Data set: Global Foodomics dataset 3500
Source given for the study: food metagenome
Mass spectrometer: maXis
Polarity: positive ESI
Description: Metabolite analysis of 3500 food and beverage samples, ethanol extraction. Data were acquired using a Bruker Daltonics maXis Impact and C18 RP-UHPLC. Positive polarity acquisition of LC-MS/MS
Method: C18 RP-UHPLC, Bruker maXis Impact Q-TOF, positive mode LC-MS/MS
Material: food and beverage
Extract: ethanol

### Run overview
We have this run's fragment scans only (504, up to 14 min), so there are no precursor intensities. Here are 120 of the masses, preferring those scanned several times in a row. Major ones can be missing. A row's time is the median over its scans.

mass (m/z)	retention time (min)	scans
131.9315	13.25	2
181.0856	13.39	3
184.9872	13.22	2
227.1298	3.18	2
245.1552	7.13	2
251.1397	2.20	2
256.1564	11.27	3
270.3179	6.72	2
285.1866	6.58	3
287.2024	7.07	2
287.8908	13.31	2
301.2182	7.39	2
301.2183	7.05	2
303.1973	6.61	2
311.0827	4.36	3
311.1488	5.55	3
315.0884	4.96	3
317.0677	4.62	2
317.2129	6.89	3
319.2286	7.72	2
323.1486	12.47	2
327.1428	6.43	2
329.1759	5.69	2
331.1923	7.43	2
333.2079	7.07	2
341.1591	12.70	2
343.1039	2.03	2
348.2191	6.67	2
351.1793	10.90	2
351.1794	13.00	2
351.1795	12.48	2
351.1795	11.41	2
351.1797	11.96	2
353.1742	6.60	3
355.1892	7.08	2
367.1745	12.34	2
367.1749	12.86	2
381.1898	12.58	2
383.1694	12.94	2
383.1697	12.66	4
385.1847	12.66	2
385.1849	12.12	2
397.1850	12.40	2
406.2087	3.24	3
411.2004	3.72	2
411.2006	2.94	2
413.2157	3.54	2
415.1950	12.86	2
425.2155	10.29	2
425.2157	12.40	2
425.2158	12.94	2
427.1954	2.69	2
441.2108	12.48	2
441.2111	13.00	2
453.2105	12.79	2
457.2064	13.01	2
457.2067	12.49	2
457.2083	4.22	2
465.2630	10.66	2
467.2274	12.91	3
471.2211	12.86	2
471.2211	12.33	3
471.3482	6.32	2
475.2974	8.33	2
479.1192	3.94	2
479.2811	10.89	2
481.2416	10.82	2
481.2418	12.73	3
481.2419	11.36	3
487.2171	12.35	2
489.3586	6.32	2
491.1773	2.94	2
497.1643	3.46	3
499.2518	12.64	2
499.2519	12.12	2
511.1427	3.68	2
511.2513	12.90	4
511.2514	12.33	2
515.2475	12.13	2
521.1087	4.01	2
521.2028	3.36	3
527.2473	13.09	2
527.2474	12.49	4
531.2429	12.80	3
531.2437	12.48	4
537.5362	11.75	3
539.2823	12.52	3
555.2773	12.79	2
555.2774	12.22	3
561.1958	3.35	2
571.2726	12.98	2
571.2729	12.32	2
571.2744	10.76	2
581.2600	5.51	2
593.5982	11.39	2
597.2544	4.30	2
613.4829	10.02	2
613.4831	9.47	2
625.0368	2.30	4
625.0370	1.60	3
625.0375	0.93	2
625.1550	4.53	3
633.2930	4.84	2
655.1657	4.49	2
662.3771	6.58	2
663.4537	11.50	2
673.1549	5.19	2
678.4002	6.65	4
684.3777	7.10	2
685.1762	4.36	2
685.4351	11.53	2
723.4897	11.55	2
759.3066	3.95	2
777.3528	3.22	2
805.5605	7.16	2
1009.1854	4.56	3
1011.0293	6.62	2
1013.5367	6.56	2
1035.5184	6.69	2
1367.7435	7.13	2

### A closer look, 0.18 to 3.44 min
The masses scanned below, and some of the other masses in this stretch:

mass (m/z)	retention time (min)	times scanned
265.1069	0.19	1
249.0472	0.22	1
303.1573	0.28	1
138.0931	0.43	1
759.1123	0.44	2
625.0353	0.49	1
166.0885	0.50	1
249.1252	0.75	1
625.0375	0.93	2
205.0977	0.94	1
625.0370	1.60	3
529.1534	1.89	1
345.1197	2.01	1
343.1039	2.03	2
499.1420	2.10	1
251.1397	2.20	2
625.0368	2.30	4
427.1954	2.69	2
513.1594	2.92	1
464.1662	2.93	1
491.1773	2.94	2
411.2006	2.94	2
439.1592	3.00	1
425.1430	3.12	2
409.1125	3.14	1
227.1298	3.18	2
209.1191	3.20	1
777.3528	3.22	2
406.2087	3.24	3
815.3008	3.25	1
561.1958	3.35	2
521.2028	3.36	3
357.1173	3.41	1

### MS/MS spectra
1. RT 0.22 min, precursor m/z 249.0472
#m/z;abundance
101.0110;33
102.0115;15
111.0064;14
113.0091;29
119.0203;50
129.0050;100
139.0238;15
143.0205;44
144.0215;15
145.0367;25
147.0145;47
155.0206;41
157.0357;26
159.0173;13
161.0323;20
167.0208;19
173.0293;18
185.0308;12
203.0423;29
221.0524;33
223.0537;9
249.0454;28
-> Mass differences fit CO to 221.0524, CH2O2 to 203.0423, CH2O2 + H2O to 185.0308.

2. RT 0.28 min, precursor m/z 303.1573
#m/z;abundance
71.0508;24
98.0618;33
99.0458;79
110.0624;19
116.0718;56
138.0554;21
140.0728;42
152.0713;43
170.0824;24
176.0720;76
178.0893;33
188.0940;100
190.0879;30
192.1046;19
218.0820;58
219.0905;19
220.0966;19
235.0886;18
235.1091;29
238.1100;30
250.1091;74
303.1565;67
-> Tentatively Mycosporine glutaminol, COC1=C(NC(CO)CCC(N)=O)CC(O)(CO)CC1=O (C13H22N2O6, [M+H]+). Class: Carboxylic acids and derivatives.
Possible structures for C13H22N2O6 [M+H]+ (probability): Mycosporine glutaminol, COC1=C(NC(CO)CCC(N)=O)CC(O)(CO)CC1=O (59%) | Mycosporine-ornithine, COC1=C(NCCCC(N)C(=O)O)CC(O)(CO)CC1=O (7%) | something else (34%)
Peak assignments: m/z 71.0508 C4H7O+ | m/z 98.0618 C5H8NO+ | m/z 99.0458 C5H7O2+ | m/z 110.0624 C6H8NO+ (loss of C7H15NO5) | m/z 116.0718 C5H10NO2+ (loss of C8H13NO4) | m/z 138.0554 C7H8NO2+ (loss of C6H15NO4) | m/z 140.0728 C7H10NO2+ (loss of C6H13NO4) | m/z 152.0713 C8H10NO2+ (loss of C5H13NO4) | m/z 170.0824 C8H12NO3+ (loss of C5H11NO3) | m/z 176.0720 C10H10NO2+ | m/z 178.0893 C10H12NO2+ | m/z 188.0940 C8H14NO4+ (loss of C5H9NO2) | m/z 190.0879 C11H12NO2+ | m/z 192.1046 C11H14NO2+ | m/z 218.0820 C12H12NO3+ | m/z 219.0905 C9H15O6+ (loss of C4H8N2) | m/z 235.1091 C12H15N2O3+ | m/z 238.1100 C12H16NO4+ | m/z 250.1091 C13H16NO4+ (loss of 2 H2O + NH3) | m/z 303.1565 C13H23N2O6+ precursor

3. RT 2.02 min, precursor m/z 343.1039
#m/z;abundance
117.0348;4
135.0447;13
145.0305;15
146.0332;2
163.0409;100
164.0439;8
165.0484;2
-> Tentatively Caffeic acid hexoside, O=C(C=Cc1ccc(O)c(O)c1)OC1OC(CO)C(O)C(O)C1O or a related isomer (C15H18O9, [M+H]+). Class: Cinnamic acids and derivatives.
Peak assignments: m/z 117.0348 C8H5O+ | m/z 135.0447 C8H7O2+ | m/z 145.0305 C9H5O2+ (loss of C6H14O7) | m/z 163.0409 C9H7O3+ (loss of C6H12O6)

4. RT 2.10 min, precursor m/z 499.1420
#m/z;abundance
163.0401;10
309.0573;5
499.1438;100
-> Likely formula C20H28O13 ([M+Na]+, ion C20H28NaO13+). A better scan would help confirm this.
Possible structures for C20H28O13 [M+Na]+ (probability): COC(=O)c1ccc(OC2OC(CO)C(O)C(O)C2OC2OCC(O)(CO)C2O)c(OC)c1 (10%) | Primulaverin, COC(=O)c1cc(OC)ccc1OC1OC(COC2OCC(O)C(O)C2O)C(O)C(O)C1O (5%) | COc1cc(OC2OC(COC3OCC(O)(CO)C3O)C(O)C(O)C2O)cc(O)c1C(C)=O (5%) | Primeverin, COC(=O)c1ccc(OC)cc1OC1OC(COC2OCC(O)C(O)C2O)C(O)C(O)C1O (4%) | something else (76%)

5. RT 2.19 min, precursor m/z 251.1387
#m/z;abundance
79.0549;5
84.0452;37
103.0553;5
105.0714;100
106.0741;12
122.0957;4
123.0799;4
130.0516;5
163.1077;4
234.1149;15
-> Likely formula C13H18N2O3 ([M+H]+, ion C13H19N2O3+). Class: Carboxylic acids and derivatives.
Possible structures for C13H18N2O3 [M+H]+ (probability): 2-amino-5-oxo-5-(2-phenylethylamino)pentanoic acid, NC(CCC(=O)NCCc1ccccc1)C(=O)O (in silico) (23%) | something else (77%)
Peak assignments: m/z 79.0549 C6H7+ (loss of C7H12N2O3) | m/z 84.0452 C4H6NO+ (loss of C9H13NO2) | m/z 103.0553 C8H7+ (loss of C5H12N2O3) | m/z 105.0714 C8H9+ (loss of C5H10N2O3) | m/z 130.0516 C5H8NO3+ (loss of C8H11N) | m/z 234.1149 C13H16NO3+ (loss of NH3)

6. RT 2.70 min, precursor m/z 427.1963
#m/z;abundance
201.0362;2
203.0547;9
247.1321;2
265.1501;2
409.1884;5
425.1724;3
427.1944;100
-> Tentative composition C19H32NaO9+.
Possible structures for C19H32O9 [M+Na]+ (probability): Breyniaionoside A, CC1CC(=O)CC(C)(C)C1(O)C=CC(CO)OC1OC(CO)C(O)C(O)C1O (17%) | Lauroside B, CC(C=CC1(O)C(CO)CC(=O)CC1(C)C)OC1OC(CO)C(O)C(O)C1O (8%) | something else (75%)
Peak assignments: m/z 203.0547 C6H12NaO6+ | m/z 247.1321 C13H20NaO3+ (loss of C6H12O6) | m/z 409.1884 C19H30NaO8+ (loss of H2O) | m/z 427.1944 C19H32NaO9+ precursor

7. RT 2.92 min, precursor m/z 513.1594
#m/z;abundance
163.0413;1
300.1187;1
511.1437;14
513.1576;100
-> The ion is C21H30NaO13+. Another ion of the same compound would help confirm this.

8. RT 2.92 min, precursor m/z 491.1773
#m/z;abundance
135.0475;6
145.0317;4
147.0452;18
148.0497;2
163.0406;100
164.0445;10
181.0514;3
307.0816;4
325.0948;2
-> Likely formula C21H30O13 ([M+H]+, ion C21H31O13+).
Possible structures for C21H30O13 [M+H]+ (probability): CC(O)C(O)C(O)C(O)COC1OC(COC(=O)C=Cc2ccc(O)c(O)c2)C(O)C(O)C1O (45%) | something else (55%)
Peak assignments: m/z 135.0475 C8H7O2+ | m/z 145.0317 C9H5O2+ | m/z 147.0452 C9H7O2+ | m/z 163.0406 C9H7O3+

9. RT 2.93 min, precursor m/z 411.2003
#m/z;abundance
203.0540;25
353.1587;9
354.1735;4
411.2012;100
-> Likely formula C19H32O8 ([M+Na]+, ion C19H32NaO8+). A better scan would help confirm this.
Possible structures for C19H32O8 [M+Na]+ (probability): CC(=O)CC(O)C1=C(C)CC(OC2OC(CO)C(O)C(O)C2O)CC1(C)C (in silico) (5%) | CC(=O)CCC1=C(C)C(OC2OC(CO)C(O)C(O)C2O)C(O)CC1(C)C (3%) | Rehmaionoside C, CC(=O)C=CC1(O)C(C)(C)CCCC1(C)OC1OC(CO)C(O)C(O)C1O (3%) | something else (89%)
Peak assignments: m/z 203.0540 C6H12NaO6+ | m/z 353.1587 C16H26NaO7+ (loss of C3H6O) | m/z 411.2012 C19H32NaO8+ precursor

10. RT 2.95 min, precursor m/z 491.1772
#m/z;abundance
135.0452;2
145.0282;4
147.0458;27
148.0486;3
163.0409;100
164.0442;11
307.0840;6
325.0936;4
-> Likely formula C21H30O13 ([M+H]+, ion C21H31O13+).
Possible structures for C21H30O13 [M+H]+ (probability): CC(O)C(O)C(O)C(O)COC1OC(COC(=O)C=Cc2ccc(O)c(O)c2)C(O)C(O)C1O (45%) | something else (55%)
Peak assignments: m/z 145.0282 C9H5O2+ | m/z 147.0458 C9H7O2+ | m/z 163.0409 C9H7O3+ | m/z 325.0936 C15H17O8+ (loss of C6H14O5)

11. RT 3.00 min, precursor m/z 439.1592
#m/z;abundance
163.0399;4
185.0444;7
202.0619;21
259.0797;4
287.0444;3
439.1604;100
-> Likely formula C19H28O10 ([M+Na]+, ion C19H28NaO10+). A better scan would help confirm this.
Possible structures for C19H28O10 [M+Na]+ (probability): COc1cc(C=CCO)ccc1OC(CO)COC1OC(CO)C(O)C(O)C1O (37%) | something else (63%)
Peak assignments: m/z 259.0797 C9H16NaO7+ (loss of C10H12O3) | m/z 287.0444 C11H11O9+ (loss of C8H17NaO) | m/z 439.1604 C19H28NaO10+ precursor

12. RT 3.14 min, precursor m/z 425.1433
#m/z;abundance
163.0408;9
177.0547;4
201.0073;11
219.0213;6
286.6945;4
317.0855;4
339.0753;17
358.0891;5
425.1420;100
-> Ranked ion formulas (unconfirmed): C18H26NaO10+ 0.17.

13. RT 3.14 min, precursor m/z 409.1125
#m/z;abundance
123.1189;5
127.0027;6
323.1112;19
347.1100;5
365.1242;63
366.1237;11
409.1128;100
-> Likely formula C17H22O10 ([M+Na]+, ion C17H22NaO10+).
Possible structures for C17H22O10 [M+Na]+ (probability): O=C(O)CC(=O)OCC1OC(OCCc2ccc(O)cc2)C(O)C(O)C1O (44%) | O=C(O)CC(=O)OCC1OC(Oc2ccc(CCO)cc2)C(O)C(O)C1O (in silico) (5%) | something else (51%)
Peak assignments: m/z 123.1189 C9H15+ | m/z 323.1112 C14H20NaO7+ (loss of C3H2O3) | m/z 347.1100 C16H20NaO7+ (loss of CH2O3) | m/z 365.1242 C16H22NaO8+ (loss of CO2) | m/z 409.1128 C17H22NaO10+ precursor

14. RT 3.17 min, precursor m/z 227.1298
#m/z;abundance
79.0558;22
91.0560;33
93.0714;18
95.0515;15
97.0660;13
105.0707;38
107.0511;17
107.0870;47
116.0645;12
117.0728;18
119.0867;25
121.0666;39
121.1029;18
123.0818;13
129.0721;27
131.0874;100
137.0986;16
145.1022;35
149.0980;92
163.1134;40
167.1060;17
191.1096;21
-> Putatively 12-hydroxyjasmonic acid (C12H18O4, [M+H]+): O=C(O)CC1CCC(=O)C1CC=CCCO No standard was run, so an isomer is possible. Class: Fatty Acyls.
Peak assignments: m/z 79.0558 C6H7+ (loss of C6H12O4) | m/z 91.0560 C7H7+ (loss of C5H12O4) | m/z 93.0714 C7H9+ (loss of C5H10O4) | m/z 95.0515 C6H7O+ (loss of C6H12O3) | m/z 97.0660 C6H9O+ (loss of C6H10O3) | m/z 105.0707 C8H9+ (loss of C4H10O4) | m/z 107.0511 C7H7O+ (loss of C5H12O3) | m/z 107.0870 C8H11+ (loss of C4H8O4) | m/z 117.0728 C9H9+ | m/z 119.0867 C9H11+ (loss of C3H8O4) | m/z 121.0666 C8H9O+ (loss of C4H10O3) | m/z 121.1029 C9H13+ (loss of C3H6O4) | m/z 123.0818 C8H11O+ (loss of C4H8O3) | m/z 129.0721 C10H9+ | m/z 131.0874 C10H11+ | m/z 137.0986 C9H13O+ (loss of C3H6O3) | m/z 145.1022 C11H13+ | m/z 149.0980 C10H13O+ (loss of C2H6O3) | m/z 163.1134 C11H15O+ (loss of CH2O2 + H2O) | m/z 191.1096 C12H15O2+ (loss of 2 H2O)

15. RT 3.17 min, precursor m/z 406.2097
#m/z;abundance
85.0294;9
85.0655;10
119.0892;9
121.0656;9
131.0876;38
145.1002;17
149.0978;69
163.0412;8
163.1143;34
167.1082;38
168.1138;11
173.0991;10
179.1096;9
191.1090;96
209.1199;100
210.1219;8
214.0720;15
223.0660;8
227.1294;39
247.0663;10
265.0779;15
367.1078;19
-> Likely 12:4+3O fatty acyl hexoside, O=C(O)CC1CCC(=O)C1CC=CCCOC1OC(CO)C(O)C(O)C1O or a close isomer (C18H28O9, [M+NH4]+). Class: Fatty Acyls.
Possible structures for C18H28O9 [M+NH4]+ (probability): 12:4+3O fatty acyl hexoside, O=C(O)CC1CCC(=O)C1CC=CCCOC1OC(CO)C(O)C(O)C1O (11%) | CC=CC(CC1C(=O)CCC1CC(=O)O)OC1OC(CO)C(O)C(O)C1O (6%) | beta-Glucopyranosyl-11-hydroxyjasmonic acid, CC(C=CCC1C(=O)CCC1CC(=O)O)OC1OC(CO)C(O)C(O)C1O (4%) | O=C(O)CC1CCC(=O)C1CC=CCCOC1C(CO)OC(O)C(O)C1O (3%) | something else (76%)
Peak assignments: m/z 85.0294 C4H5O2+ | m/z 85.0655 C5H9O+ | m/z 121.0656 C8H9O+ | m/z 131.0876 C10H11+ | m/z 149.0978 C10H13O+ | m/z 163.0412 C9H7O3+ | m/z 163.1143 C11H15O+ | m/z 167.1082 C10H15O2+ | m/z 173.0991 C12H13O+ | m/z 179.1096 C11H15O2+ | m/z 191.1090 C12H15O2+ | m/z 209.1199 C12H17O3+ (loss of C6H15NO6) | m/z 214.0720 C9H12NO5+ (loss of C9H20O4) | m/z 227.1294 C12H19O4+ (loss of C6H13NO5)

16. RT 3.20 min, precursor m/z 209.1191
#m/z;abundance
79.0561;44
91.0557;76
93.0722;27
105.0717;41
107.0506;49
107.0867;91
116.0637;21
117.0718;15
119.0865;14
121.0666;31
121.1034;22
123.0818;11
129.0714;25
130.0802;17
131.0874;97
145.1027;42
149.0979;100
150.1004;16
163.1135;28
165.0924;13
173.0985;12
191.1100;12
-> Comes out with scan 14, and together they fit one molecule, C12H18O4, as [M+H]+ there and [M+H-H2O]+ here. So this ion is probably C12H17O3+.
Peak assignments: m/z 79.0561 C6H7+ (loss of C6H10O3) | m/z 91.0557 C7H7+ (loss of C5H10O3) | m/z 93.0722 C7H9+ (loss of C5H8O3) | m/z 105.0717 C8H9+ (loss of C4H8O3) | m/z 107.0506 C7H7O+ (loss of C5H10O2) | m/z 107.0867 C8H11+ (loss of C4H6O3) | m/z 117.0718 C9H9+ (loss of C3H8O3) | m/z 119.0865 C9H11+ (loss of C3H6O3) | m/z 121.0666 C8H9O+ (loss of C4H8O2) | m/z 121.1034 C9H13+ (loss of C3H4O3) | m/z 123.0818 C8H11O+ (loss of C4H6O2) | m/z 129.0714 C10H9+ | m/z 131.0874 C10H11+ (loss of C2H6O3) | m/z 145.1027 C11H13+ (loss of CH2O2 + H2O) | m/z 149.0979 C10H13O+ (loss of C2H4O2) | m/z 163.1135 C11H15O+ (loss of CH2O2) | m/z 165.0924 C10H13O2+ (loss of C2H4O) | m/z 173.0985 C12H13O+ (loss of 2 H2O) | m/z 191.1100 C12H15O2+ (loss of H2O)

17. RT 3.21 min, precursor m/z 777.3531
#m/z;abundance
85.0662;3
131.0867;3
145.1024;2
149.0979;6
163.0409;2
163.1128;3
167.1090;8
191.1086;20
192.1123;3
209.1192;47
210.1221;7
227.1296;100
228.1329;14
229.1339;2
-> Comes out with scan 15, and together they fit one molecule, C18H28O9, as [M+NH4]+ there and [2M+H]+ here. The ion is then C36H57O18+.
Peak assignments: m/z 149.0979 C10H13O+ | m/z 167.1090 C10H15O2+ | m/z 191.1086 C12H15O2+ | m/z 209.1192 C12H17O3+ | m/z 227.1296 C12H19O4+

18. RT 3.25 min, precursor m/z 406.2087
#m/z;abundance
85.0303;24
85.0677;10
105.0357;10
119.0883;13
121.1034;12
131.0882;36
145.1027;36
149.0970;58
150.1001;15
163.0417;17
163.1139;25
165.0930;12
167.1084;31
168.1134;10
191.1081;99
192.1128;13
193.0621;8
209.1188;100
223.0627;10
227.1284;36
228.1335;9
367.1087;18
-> Likely 12:4+3O fatty acyl hexoside, O=C(O)CC1CCC(=O)C1CC=CCCOC1OC(CO)C(O)C(O)C1O or a close isomer (C18H28O9, [M+NH4]+). Class: Fatty Acyls.
Possible structures for C18H28O9 [M+NH4]+ (probability): 12:4+3O fatty acyl hexoside, O=C(O)CC1CCC(=O)C1CC=CCCOC1OC(CO)C(O)C(O)C1O (11%) | CC=CC(CC1C(=O)CCC1CC(=O)O)OC1OC(CO)C(O)C(O)C1O (6%) | beta-Glucopyranosyl-11-hydroxyjasmonic acid, CC(C=CCC1C(=O)CCC1CC(=O)O)OC1OC(CO)C(O)C(O)C1O (4%) | O=C(O)CC1CCC(=O)C1CC=CCCOC1C(CO)OC(O)C(O)C1O (3%) | something else (76%)
Peak assignments: m/z 85.0303 C4H5O2+ | m/z 105.0357 C7H5O+ | m/z 119.0883 C9H11+ | m/z 121.1034 C9H13+ | m/z 131.0882 C10H11+ | m/z 145.1027 C11H13+ | m/z 149.0970 C10H13O+ | m/z 163.0417 C9H7O3+ | m/z 163.1139 C11H15O+ | m/z 165.0930 C10H13O2+ | m/z 167.1084 C10H15O2+ | m/z 191.1081 C12H15O2+ | m/z 209.1188 C12H17O3+ (loss of C6H15NO6) | m/z 223.0627 C11H11O5+ | m/z 227.1284 C12H19O4+ (loss of C6H13NO5)

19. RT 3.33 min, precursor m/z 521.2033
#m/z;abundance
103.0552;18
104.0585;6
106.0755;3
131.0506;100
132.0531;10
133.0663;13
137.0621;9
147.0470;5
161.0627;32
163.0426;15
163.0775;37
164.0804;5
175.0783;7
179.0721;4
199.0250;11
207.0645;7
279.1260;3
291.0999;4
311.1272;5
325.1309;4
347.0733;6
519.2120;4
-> The ion is C26H33O11+.
Peak assignments: m/z 103.0552 C8H7+ | m/z 131.0506 C9H7O+ | m/z 133.0663 C9H9O+ | m/z 137.0621 C8H9O2+ | m/z 147.0470 C9H7O2+ | m/z 161.0627 C10H9O2+ | m/z 163.0426 C9H7O3+ | m/z 163.0775 C10H11O2+ | m/z 175.0783 C11H11O2+ | m/z 199.0250 C8H7O6+

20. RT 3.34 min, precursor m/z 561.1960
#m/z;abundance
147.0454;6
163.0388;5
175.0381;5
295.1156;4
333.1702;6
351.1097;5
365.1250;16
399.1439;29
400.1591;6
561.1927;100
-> Mass differences fit C6H10O5 to 399.1439. Ranked ion formulas (unconfirmed): C26H34NaO12+ 0.27.

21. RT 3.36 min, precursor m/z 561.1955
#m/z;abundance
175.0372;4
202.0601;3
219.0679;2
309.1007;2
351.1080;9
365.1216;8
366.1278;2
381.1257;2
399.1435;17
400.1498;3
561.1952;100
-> Likely formula C26H34O12 ([M+Na]+, ion C26H34NaO12+). Class: Lignan glycosides.
Possible structures for C26H34O12 [M+Na]+ (probability): Citrusin A, COc1cc(C=CCO)ccc1OC(CO)C(O)c1ccc(OC2OC(CO)C(O)C(O)C2O)c(OC)c1 (45%) | COc1cc(C(O)C(COC2OC(CO)C(O)C(O)C2O)Oc2ccc(C=CCO)cc2OC)ccc1O (4%) | COc1ccc(C=CCO)cc1OC(CO)C(O)c1ccc(OC2OC(CO)C(O)C(O)C2O)c(OC)c1 (3%) | something else (48%)
Peak assignments: m/z 175.0372 C8H8NaO3+ | m/z 219.0679 C12H11O4+ | m/z 381.1257 C18H21O9+ (loss of C8H13NaO3) | m/z 399.1435 C20H24NaO7+ (loss of C6H10O5) | m/z 561.1952 C26H34NaO12+ precursor

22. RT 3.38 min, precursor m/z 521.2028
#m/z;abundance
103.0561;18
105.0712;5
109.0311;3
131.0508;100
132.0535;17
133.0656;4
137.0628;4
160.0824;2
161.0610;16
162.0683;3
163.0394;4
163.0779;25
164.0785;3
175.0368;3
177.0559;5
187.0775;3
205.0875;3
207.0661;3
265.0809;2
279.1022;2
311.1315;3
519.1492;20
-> The ion is C26H33O11+.
Peak assignments: m/z 103.0561 C8H7+ | m/z 105.0712 C8H9+ | m/z 131.0508 C9H7O+ | m/z 133.0656 C9H9O+ | m/z 137.0628 C8H9O2+ | m/z 161.0610 C10H9O2+ | m/z 163.0394 C9H7O3+ | m/z 163.0779 C10H11O2+ | m/z 177.0559 C10H9O3+

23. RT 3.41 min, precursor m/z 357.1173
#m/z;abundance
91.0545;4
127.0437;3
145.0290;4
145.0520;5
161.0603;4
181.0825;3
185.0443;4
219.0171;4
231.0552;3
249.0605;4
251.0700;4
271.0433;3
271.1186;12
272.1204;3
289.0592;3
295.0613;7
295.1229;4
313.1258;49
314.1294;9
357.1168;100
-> Tentative composition C14H22NaO9+. A better scan would help confirm this.
Peak assignments: m/z 145.0520 C6H9O4+ | m/z 185.0443 C6H10NaO5+ (loss of C8H12O4) | m/z 219.0171 C7H7O8+ (loss of C7H15NaO) | m/z 231.0552 C9H11O7+ (loss of C5H11NaO2) | m/z 271.0433 C9H12NaO8+ (loss of C5H10O) | m/z 271.1186 C11H20NaO6+ (loss of C3H2O3) | m/z 313.1258 C13H22NaO7+ (loss of CO2) | m/z 357.1168 C14H22NaO9+ precursor

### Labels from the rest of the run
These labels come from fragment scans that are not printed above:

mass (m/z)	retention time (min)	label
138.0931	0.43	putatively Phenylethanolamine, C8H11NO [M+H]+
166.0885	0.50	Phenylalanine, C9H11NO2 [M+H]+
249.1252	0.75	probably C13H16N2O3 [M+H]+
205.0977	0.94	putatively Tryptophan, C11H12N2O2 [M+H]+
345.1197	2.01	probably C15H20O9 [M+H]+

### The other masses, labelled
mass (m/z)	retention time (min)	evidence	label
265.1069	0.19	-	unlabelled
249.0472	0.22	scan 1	unlabelled
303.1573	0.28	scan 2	tentatively Mycosporine glutaminol, C13H22N2O6 [M+H]+
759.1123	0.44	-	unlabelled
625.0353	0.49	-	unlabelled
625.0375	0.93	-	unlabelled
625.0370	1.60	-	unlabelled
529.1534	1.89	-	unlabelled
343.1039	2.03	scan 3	tentatively Caffeic acid hexoside or an isomer, C15H18O9 [M+H]+
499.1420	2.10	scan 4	probably C20H28O13 [M+Na]+
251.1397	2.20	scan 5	probably C13H18N2O3 [M+H]+
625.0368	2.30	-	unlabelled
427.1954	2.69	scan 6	tentatively C19H32NaO9+
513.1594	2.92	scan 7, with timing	probably [M+Na]+ of the molecule that gives 491.1773 (C21H30O13)
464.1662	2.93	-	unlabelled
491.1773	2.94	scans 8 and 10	probably C21H30O13 [M+H]+
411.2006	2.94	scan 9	probably C19H32O8 [M+Na]+
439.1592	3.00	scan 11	probably C19H28O10 [M+Na]+
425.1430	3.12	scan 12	unlabelled
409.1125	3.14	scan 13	probably C17H22O10 [M+Na]+
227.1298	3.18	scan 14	putatively 12-hydroxyjasmonic acid, C12H18O4 [M+H]+
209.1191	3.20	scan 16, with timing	probably [M+H-H2O]+ of the molecule that gives 227.1298 (putatively 12-hydroxyjasmonic acid)
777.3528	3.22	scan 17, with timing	probably [2M+H]+ of the molecule that gives 406.2087 (likely 12:4+3O fatty acyl hexoside or an isomer)
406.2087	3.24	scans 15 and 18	likely 12:4+3O fatty acyl hexoside or an isomer, C18H28O9 [M+NH4]+
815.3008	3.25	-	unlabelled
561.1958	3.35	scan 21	probably C26H34O12 [M+Na]+
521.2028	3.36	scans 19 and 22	C26H33O11+
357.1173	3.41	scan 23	tentatively C14H22NaO9+

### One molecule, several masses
- At 2.94 min, 2 masses probably come from one molecule, C21H30O13: 491.1773 [M+H]+ and 513.1594 [M+Na]+.
- At 3.18 min, 2 masses probably come from one molecule, putatively 12-hydroxyjasmonic acid (C12H18O4): 227.1298 [M+H]+ and 209.1191 [M+H-H2O]+.
- At 3.24 min, 2 masses probably come from one molecule, likely 12:4+3O fatty acyl hexoside or an isomer (C18H28O9): 406.2087 [M+NH4]+ and 777.3528 [2M+H]+.